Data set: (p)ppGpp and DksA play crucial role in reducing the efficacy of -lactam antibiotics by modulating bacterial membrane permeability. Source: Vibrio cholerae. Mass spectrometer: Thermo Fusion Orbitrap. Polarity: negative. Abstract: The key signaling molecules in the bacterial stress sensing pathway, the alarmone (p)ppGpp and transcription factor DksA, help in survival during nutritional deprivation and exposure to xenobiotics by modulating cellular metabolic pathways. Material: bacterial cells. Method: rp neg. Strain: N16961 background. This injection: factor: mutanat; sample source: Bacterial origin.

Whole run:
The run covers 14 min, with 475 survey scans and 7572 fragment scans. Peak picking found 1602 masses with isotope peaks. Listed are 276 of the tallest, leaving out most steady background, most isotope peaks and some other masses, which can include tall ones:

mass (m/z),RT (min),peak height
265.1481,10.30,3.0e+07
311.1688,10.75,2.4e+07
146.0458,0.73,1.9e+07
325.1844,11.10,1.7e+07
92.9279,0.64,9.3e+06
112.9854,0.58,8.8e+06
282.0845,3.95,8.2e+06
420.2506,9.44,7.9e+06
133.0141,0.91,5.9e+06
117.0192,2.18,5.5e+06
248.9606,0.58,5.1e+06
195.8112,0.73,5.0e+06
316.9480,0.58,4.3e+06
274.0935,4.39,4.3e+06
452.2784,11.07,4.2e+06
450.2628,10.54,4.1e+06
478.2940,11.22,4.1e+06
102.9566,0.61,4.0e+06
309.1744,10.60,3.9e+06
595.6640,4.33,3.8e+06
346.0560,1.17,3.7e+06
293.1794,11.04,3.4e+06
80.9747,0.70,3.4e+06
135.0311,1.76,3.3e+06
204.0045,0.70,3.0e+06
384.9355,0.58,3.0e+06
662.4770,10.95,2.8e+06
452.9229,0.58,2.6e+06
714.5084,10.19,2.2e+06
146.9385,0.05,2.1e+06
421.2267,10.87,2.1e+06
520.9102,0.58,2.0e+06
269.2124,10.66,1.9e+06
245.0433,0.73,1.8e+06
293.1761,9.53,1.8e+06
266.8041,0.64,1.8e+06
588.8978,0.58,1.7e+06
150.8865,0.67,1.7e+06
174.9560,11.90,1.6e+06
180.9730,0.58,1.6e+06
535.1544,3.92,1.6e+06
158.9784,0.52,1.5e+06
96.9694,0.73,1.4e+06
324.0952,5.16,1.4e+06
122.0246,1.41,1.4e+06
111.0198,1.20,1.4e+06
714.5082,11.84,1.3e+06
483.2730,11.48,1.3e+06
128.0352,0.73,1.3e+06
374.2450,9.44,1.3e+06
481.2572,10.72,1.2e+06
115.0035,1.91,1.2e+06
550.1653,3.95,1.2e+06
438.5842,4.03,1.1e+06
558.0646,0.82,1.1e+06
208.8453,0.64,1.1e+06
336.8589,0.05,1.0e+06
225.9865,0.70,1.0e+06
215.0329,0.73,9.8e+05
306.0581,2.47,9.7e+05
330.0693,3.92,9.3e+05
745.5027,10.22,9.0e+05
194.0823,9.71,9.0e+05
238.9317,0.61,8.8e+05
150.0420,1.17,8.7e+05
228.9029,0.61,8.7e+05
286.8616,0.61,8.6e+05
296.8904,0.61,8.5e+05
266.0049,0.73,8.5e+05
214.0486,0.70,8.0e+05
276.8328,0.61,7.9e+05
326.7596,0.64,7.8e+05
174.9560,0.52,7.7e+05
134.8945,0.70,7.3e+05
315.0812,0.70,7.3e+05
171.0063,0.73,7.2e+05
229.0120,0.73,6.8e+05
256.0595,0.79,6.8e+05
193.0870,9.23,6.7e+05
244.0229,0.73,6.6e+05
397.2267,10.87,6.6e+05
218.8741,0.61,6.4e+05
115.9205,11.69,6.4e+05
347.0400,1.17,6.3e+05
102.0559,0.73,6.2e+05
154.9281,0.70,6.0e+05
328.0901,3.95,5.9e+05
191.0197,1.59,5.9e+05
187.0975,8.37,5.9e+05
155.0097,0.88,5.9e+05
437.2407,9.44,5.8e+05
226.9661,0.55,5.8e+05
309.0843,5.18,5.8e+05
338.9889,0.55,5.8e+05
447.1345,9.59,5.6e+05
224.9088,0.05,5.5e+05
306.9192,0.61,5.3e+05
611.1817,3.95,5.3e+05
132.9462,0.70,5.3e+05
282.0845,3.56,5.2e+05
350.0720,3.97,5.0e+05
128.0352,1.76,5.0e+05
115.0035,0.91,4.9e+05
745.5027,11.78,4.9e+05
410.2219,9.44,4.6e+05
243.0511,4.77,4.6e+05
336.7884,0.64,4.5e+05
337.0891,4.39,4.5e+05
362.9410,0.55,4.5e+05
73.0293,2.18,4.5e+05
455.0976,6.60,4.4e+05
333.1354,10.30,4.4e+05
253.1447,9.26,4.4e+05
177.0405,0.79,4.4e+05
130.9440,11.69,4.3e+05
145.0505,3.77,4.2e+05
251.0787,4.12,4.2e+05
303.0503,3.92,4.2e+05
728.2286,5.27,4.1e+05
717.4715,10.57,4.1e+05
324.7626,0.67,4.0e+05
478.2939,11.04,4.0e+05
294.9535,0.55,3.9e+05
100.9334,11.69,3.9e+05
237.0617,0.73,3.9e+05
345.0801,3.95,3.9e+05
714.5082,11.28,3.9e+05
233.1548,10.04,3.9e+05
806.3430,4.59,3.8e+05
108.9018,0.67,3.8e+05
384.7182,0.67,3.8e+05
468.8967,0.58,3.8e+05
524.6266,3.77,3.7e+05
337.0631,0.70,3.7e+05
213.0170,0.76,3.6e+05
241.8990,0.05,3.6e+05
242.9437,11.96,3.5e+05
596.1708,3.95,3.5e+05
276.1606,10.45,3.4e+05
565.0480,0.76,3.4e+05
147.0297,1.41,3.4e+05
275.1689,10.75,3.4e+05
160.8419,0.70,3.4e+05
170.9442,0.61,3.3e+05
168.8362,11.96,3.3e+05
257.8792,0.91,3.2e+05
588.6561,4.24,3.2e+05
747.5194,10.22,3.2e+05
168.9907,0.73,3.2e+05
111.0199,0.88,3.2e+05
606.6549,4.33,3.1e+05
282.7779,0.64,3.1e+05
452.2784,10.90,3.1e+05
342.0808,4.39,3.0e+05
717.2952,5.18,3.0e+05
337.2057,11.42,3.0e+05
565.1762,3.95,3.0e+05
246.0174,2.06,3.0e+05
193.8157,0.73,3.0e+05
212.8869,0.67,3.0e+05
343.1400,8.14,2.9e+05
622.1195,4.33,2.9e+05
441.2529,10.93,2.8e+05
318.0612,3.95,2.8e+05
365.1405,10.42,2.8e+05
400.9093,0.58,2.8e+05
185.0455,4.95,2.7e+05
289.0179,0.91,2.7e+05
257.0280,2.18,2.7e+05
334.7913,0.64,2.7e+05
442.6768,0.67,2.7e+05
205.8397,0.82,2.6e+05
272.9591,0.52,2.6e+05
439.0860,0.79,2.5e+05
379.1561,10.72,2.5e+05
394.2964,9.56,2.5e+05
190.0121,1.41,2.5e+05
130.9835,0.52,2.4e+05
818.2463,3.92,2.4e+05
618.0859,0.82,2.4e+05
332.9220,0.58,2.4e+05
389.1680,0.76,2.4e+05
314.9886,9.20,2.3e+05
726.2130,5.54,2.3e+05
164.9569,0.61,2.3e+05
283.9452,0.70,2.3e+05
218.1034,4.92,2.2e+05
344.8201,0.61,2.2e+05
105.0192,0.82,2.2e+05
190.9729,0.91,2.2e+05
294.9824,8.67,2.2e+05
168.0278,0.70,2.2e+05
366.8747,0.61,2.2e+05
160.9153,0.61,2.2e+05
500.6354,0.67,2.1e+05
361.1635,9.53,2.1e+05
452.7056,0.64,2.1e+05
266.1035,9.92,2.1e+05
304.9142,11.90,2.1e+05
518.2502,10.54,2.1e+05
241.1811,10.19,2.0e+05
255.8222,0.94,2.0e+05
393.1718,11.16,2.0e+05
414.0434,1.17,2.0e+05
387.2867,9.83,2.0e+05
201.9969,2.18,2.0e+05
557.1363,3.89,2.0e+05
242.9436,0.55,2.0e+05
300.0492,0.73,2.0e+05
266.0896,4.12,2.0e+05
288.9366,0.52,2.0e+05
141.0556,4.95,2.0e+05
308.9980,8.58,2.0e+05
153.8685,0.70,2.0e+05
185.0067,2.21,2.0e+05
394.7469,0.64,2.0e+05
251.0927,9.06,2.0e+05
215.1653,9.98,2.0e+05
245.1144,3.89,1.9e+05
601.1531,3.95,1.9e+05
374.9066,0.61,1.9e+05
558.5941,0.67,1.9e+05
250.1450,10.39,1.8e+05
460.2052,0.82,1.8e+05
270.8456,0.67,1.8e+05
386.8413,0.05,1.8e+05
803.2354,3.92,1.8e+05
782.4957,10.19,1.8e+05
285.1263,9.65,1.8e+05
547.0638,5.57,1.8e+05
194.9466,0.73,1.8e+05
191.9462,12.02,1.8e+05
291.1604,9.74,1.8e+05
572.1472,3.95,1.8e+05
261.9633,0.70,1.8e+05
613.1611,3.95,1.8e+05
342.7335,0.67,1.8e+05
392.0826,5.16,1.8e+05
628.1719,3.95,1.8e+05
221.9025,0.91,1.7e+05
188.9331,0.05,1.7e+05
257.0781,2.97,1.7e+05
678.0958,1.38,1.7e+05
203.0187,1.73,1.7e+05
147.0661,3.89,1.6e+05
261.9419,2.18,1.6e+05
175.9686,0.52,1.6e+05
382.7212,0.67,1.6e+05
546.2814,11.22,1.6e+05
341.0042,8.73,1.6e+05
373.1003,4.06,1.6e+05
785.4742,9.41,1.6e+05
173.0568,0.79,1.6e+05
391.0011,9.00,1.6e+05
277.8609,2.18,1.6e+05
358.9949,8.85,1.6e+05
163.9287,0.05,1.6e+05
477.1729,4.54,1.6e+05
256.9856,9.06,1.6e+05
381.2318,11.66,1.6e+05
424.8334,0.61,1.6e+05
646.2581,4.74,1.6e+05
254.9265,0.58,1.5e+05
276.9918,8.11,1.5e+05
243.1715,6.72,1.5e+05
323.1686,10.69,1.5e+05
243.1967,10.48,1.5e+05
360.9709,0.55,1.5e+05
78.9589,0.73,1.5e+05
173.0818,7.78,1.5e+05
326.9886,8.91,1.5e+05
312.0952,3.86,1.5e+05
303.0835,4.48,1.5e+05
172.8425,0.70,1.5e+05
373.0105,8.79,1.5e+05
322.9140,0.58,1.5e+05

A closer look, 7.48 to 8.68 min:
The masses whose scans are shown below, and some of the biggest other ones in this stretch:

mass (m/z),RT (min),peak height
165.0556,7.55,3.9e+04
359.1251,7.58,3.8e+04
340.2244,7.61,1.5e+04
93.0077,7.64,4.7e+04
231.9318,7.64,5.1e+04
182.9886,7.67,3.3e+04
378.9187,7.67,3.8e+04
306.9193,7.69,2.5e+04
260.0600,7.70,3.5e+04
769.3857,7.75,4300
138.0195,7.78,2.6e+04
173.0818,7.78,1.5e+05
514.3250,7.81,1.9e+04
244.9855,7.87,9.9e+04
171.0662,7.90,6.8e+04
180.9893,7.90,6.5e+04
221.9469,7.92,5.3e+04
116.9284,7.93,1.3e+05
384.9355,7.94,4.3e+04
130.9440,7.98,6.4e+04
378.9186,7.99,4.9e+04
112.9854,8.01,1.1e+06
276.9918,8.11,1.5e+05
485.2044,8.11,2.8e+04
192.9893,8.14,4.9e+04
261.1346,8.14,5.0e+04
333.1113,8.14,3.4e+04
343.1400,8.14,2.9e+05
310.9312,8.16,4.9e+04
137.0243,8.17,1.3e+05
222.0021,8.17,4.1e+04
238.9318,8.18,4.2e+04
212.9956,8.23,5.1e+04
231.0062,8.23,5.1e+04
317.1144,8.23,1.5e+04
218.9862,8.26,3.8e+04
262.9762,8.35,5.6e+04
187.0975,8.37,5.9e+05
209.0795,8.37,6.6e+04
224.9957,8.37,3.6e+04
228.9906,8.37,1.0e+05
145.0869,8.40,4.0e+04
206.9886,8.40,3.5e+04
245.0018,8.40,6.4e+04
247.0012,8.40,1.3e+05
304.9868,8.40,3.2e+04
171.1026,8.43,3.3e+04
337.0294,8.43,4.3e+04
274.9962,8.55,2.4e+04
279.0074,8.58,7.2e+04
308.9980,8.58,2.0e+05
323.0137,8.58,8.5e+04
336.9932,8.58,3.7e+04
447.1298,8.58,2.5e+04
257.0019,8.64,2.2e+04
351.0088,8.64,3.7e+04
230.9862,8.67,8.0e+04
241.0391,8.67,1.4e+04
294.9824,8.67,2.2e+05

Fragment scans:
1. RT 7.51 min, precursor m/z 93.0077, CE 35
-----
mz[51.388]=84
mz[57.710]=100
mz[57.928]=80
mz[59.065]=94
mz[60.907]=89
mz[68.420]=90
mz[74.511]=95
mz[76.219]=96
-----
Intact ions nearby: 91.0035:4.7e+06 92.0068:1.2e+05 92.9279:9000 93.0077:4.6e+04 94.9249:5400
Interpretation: Likely inorganic or metal-containing ion. A better scan would help confirm this. Confidence 0.78.

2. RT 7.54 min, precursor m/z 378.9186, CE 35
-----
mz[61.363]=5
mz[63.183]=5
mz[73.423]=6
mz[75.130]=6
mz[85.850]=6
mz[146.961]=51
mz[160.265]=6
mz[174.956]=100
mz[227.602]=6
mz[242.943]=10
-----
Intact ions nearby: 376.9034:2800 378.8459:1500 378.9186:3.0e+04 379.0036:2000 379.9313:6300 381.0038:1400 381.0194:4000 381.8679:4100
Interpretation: Likely inorganic or metal-containing ion. Confidence 0.80.

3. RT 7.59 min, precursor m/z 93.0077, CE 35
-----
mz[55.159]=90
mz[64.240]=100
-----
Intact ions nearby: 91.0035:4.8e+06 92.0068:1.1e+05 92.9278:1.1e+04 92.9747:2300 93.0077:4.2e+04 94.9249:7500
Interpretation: Likely inorganic or metal-containing ion. A better scan would help confirm this. Confidence 0.78.

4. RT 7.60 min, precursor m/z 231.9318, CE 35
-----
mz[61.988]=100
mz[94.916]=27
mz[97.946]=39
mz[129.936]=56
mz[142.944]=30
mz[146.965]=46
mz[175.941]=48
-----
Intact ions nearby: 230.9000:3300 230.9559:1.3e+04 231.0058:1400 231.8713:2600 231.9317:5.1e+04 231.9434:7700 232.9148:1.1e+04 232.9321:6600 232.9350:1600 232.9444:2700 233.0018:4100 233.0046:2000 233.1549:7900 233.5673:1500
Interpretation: Likely inorganic or metal-containing ion. Confidence 0.80.

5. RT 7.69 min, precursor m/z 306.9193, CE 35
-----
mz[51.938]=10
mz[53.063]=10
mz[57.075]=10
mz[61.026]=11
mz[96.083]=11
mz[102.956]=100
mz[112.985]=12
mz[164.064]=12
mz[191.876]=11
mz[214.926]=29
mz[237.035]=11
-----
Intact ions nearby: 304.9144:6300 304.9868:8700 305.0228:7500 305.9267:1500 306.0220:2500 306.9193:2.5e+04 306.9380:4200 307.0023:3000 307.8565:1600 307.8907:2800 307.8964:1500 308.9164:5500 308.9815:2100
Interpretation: Reads as salt cluster ion (C4O4ClF6Na2-). Confidence 0.94.

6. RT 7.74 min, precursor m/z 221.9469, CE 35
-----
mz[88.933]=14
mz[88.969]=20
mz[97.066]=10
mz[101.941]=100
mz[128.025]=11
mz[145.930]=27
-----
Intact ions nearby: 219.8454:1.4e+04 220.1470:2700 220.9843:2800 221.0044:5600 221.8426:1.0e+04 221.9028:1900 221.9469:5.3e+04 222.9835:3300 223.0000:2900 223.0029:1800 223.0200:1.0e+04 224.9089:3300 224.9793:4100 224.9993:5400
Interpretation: Likely inorganic or metal-containing ion. Confidence 0.80.

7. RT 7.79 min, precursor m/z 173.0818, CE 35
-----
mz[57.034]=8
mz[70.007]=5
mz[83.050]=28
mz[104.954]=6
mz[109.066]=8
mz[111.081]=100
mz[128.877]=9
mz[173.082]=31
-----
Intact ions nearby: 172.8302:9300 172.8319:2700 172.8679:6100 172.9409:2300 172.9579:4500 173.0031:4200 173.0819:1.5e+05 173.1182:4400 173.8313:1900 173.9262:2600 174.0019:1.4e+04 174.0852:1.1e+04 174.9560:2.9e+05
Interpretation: Putatively Suberic acid (C8H14O4, [M-H]-): O=C(O)CCCCCCC(=O)O. Belongs to Lipids and lipid-like molecules > Fatty Acyls.
Peak assignments: m/z 173.082 C8H13O4- (precursor); m/z 111.081 C7H11O- loss of CH2O3; m/z 109.066 C7H9O- loss of CH2O2 + H2O; m/z 83.050 C5H7O- loss of C3H6O3; m/z 57.034 C3H5O- loss of C5H8O3

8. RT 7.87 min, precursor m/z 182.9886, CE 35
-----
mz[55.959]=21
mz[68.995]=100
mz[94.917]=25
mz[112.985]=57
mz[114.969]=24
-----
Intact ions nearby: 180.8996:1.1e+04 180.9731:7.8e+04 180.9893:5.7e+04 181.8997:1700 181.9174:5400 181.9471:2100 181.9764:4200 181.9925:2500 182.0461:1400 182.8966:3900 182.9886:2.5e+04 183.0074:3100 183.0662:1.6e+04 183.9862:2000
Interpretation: Ion formula C3HF6O2-; adduct and structure open. Confidence 0.92.
Peak assignments: m/z 112.985 C2F3O2- loss of CHF3; m/z 68.995 CF3- loss of C2HF3O2

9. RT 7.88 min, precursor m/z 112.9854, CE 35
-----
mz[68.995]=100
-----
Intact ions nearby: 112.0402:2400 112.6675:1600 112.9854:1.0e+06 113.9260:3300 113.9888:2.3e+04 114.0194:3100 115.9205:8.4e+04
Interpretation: Ion formula C2F3O2-; adduct and structure open. Confidence 0.97. Likely class: Carboxylic acids and derivatives. Possibly formed in the source.
Peak assignments: m/z 68.995 CF3- loss of CO2

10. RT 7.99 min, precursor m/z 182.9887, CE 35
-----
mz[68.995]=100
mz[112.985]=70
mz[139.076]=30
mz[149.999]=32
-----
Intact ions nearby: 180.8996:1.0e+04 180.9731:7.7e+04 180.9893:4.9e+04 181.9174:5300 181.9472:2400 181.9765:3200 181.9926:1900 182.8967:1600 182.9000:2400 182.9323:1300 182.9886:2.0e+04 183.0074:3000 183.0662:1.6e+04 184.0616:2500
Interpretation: Ion formula C3HF6O2-; adduct and structure open. Confidence 0.92.
Peak assignments: m/z 112.985 C2F3O2- loss of CHF3; m/z 68.995 CF3- loss of C2HF3O2

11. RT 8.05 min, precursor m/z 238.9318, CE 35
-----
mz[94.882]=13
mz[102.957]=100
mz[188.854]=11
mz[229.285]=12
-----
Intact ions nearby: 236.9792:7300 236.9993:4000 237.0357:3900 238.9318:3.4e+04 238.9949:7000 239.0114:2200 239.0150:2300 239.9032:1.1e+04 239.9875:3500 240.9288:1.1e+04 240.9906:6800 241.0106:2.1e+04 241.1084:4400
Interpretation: Likely inorganic or metal-containing ion. Confidence 0.65.

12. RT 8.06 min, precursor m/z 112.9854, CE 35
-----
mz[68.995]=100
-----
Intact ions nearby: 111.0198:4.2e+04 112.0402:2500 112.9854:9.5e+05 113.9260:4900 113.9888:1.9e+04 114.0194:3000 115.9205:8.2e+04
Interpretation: [M-H]- of C2HF3O2; best candidate, uncertain: Trifluoroacetic acid, O=C(O)C(F)(F)F. Confidence 0.57. Likely class: Carboxylic acids and derivatives.
Peak assignments: m/z 68.995 CF3- loss of CO2
Ranked candidates for C2HF3O2 [M-H]-: Trifluoroacetic acid, O=C(O)C(F)(F)F 57%; not listed 43%

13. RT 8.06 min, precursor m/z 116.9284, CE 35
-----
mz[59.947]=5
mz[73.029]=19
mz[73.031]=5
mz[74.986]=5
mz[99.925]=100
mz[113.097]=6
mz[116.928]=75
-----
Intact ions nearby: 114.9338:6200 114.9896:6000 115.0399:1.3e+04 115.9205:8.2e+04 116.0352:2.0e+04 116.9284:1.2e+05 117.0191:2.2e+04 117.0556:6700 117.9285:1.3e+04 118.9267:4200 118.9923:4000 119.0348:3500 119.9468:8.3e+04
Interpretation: Likely inorganic or metal-containing ion. Confidence 0.80.

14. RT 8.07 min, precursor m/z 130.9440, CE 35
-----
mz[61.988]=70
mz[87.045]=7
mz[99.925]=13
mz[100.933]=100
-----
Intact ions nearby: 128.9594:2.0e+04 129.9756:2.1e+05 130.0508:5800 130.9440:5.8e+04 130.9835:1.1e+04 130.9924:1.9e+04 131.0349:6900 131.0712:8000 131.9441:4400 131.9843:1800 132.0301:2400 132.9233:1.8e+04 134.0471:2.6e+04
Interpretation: Likely inorganic or metal-containing ion. Confidence 0.80.

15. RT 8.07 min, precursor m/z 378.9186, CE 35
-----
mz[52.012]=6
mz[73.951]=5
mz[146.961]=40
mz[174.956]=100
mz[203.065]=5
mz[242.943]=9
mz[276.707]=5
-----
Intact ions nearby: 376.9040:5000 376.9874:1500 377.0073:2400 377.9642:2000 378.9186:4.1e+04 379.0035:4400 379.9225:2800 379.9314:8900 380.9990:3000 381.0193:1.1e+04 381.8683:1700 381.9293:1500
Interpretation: Likely inorganic or metal-containing ion. Confidence 0.80.

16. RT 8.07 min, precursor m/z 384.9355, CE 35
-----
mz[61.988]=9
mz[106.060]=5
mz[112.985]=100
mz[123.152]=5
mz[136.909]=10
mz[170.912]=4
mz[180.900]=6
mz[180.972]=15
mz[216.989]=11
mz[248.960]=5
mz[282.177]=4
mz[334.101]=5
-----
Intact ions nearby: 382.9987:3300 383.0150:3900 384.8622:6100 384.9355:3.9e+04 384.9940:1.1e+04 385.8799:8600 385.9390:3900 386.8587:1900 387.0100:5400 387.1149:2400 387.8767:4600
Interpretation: Reads as salt cluster ion (C6O6F9Na2-). Confidence 0.94.

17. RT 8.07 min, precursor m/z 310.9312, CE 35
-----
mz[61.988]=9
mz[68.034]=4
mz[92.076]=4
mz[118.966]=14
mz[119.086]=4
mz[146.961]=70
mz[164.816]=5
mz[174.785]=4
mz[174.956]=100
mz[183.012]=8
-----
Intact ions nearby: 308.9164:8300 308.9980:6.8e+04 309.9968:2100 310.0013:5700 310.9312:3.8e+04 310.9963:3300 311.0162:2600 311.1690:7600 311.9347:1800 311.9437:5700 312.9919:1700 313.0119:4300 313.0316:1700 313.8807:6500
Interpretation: Likely inorganic or metal-containing ion. Confidence 0.80.

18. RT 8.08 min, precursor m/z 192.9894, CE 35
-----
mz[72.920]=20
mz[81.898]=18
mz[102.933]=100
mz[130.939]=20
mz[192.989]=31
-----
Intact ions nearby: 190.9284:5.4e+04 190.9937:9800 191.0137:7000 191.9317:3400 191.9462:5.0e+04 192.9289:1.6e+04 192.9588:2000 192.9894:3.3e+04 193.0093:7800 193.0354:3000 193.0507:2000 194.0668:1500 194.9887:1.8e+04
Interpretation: Likely inorganic or metal-containing ion. Confidence 0.65. The spectrum may be mixed.

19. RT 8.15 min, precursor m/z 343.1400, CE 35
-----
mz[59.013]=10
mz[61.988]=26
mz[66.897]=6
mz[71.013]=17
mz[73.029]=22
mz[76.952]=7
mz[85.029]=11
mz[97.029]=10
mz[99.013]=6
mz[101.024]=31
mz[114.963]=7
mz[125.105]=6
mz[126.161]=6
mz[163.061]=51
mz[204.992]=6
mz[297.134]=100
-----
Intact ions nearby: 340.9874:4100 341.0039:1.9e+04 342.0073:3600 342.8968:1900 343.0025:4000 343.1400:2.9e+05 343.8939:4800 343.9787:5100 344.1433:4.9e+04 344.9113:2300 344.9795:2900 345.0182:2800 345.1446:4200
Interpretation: Ion formula C16H23O8-; adduct and structure open. Confidence 1.00.
Peak assignments: m/z 297.134 C15H21O6- loss of CH2O2; m/z 163.061 C6H11O5- loss of C10H12O3; m/z 101.024 C4H5O3-; m/z 97.029 C5H5O2-; m/z 85.029 C4H5O2-; m/z 73.029 C3H5O2-; m/z 71.013 C3H3O2-; m/z 59.013 C2H3O2-

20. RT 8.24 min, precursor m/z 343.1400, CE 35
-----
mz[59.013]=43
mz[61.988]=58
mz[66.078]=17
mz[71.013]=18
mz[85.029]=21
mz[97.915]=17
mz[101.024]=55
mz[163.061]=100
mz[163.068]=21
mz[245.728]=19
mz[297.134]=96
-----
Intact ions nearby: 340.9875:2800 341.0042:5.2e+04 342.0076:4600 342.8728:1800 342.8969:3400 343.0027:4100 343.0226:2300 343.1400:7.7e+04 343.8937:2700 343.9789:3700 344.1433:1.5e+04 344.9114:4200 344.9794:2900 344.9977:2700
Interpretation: Ion formula C16H23O8-; adduct and structure open. Confidence 0.98.
Peak assignments: m/z 297.134 C15H21O6- loss of CH2O2; m/z 163.061 C6H11O5- loss of C10H12O3; m/z 101.024 C4H5O3-; m/z 85.029 C4H5O2-; m/z 71.013 C3H3O2-; m/z 59.013 C2H3O2-

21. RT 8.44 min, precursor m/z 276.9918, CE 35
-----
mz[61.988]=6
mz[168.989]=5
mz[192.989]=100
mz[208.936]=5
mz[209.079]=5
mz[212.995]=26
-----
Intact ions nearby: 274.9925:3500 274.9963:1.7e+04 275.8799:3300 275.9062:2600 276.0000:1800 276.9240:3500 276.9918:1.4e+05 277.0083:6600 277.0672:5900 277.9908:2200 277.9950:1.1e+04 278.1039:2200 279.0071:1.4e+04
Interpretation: Ion formula C6H4F6NaO4-; adduct and structure open. This ion alone may not settle the call. Confidence 0.96.
Peak assignments: m/z 212.995 C5H3F5NaO2- loss of CHFO2; m/z 192.989 C5H2F4NaO2- loss of CH2F2O2; m/z 168.989 C3H2F4NaO2- loss of C3H2F2O2

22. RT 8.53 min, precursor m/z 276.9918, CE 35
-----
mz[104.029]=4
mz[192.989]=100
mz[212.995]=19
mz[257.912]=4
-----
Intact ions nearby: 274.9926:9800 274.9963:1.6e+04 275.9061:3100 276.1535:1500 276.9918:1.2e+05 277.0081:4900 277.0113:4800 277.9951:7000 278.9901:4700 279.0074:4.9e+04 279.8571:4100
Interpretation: Ion formula C6H4F6NaO4-; adduct and structure open. This ion alone may not settle the call. Confidence 0.93.
Peak assignments: m/z 212.995 C5H3F5NaO2- loss of CHFO2; m/z 192.989 C5H2F4NaO2- loss of CH2F2O2

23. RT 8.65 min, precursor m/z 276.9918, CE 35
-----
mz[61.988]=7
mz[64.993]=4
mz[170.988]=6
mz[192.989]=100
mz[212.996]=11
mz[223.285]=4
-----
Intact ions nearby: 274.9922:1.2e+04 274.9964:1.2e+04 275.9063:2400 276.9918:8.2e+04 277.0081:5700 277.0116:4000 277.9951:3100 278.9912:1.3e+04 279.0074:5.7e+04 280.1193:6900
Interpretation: Ion formula C6H4F6NaO4-; adduct and structure open. This ion alone may not settle the call. Confidence 0.93.
Peak assignments: m/z 212.996 C5H3F5NaO2- loss of CHFO2; m/z 192.989 C5H2F4NaO2- loss of CH2F2O2

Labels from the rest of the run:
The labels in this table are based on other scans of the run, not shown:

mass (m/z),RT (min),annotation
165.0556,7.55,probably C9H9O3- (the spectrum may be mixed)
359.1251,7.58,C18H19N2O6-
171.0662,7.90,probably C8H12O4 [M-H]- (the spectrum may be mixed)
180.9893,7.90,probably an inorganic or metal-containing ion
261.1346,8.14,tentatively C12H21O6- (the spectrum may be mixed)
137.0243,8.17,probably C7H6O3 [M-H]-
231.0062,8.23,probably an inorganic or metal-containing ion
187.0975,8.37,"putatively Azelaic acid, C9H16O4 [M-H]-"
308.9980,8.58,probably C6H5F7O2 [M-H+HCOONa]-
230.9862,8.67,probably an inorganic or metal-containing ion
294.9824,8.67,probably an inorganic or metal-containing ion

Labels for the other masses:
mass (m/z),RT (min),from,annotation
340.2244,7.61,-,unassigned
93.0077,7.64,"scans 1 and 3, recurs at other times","probably an inorganic or metal-containing ion (perhaps background, or a peak's tail)"
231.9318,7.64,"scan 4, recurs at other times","probably an inorganic or metal-containing ion (perhaps background, or a peak's tail)"
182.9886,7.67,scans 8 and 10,C3HF6O2-
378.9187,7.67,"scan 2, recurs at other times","probably an inorganic or metal-containing ion (perhaps background, or a peak's tail)"
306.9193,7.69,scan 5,probably a salt cluster ion
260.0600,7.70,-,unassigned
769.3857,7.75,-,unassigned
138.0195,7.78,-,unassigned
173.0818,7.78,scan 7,"putatively Suberic acid, C8H14O4 [M-H]-"
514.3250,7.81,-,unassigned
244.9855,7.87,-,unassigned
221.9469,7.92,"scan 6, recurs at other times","probably an inorganic or metal-containing ion (perhaps background, or a peak's tail)"
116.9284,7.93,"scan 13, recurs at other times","probably an inorganic or metal-containing ion (perhaps background, or a peak's tail)"
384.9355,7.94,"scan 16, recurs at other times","probably a salt cluster ion (perhaps background, or a peak's tail)"
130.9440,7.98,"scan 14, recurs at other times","probably an inorganic or metal-containing ion (perhaps background, or a peak's tail)"
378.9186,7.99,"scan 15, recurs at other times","probably an inorganic or metal-containing ion (perhaps background, or a peak's tail)"
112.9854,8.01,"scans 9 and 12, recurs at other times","tentatively Trifluoroacetic acid, C2HF3O2 [M-H]-, usually a lab contaminant (perhaps background, or a peak's tail)"
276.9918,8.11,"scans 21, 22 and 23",probably C6H4F6NaO4-
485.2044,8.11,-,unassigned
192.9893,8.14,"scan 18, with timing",probably an in-source fragment of the molecule that gives 276.9918 (C6H4F6NaO4-)
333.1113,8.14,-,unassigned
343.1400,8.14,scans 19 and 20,C16H23O8-
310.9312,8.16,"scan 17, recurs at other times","probably an inorganic or metal-containing ion (perhaps background, or a peak's tail)"
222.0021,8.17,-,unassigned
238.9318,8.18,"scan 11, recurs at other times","probably an inorganic or metal-containing ion (perhaps background, or a peak's tail)"
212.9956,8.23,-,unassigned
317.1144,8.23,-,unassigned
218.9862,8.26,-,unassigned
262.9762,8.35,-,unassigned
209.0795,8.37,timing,probably [M+Na-2H]- of the molecule that gives 187.0975 (putatively Azelaic acid)
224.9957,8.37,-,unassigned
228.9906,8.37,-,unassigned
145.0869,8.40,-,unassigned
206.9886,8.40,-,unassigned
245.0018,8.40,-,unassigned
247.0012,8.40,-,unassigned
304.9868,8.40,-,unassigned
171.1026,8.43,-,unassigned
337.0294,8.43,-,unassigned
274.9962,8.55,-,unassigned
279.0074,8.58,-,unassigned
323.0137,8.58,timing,probably [M-H+CH3COONa]- of the molecule that gives 308.9980 (C6H5F7O2)
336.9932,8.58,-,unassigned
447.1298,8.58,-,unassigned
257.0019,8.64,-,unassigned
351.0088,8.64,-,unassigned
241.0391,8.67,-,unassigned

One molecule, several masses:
- At 8.37 min, 2 masses probably come from one molecule, putatively Azelaic acid (C9H16O4): 187.0975 [M-H]- and 209.0795 [M+Na-2H]-.
- At 8.58 min, 2 masses probably come from one molecule, C6H5F7O2: 308.9980 [M-H+HCOONa]- and 323.0137 [M-H+CH3COONa]-.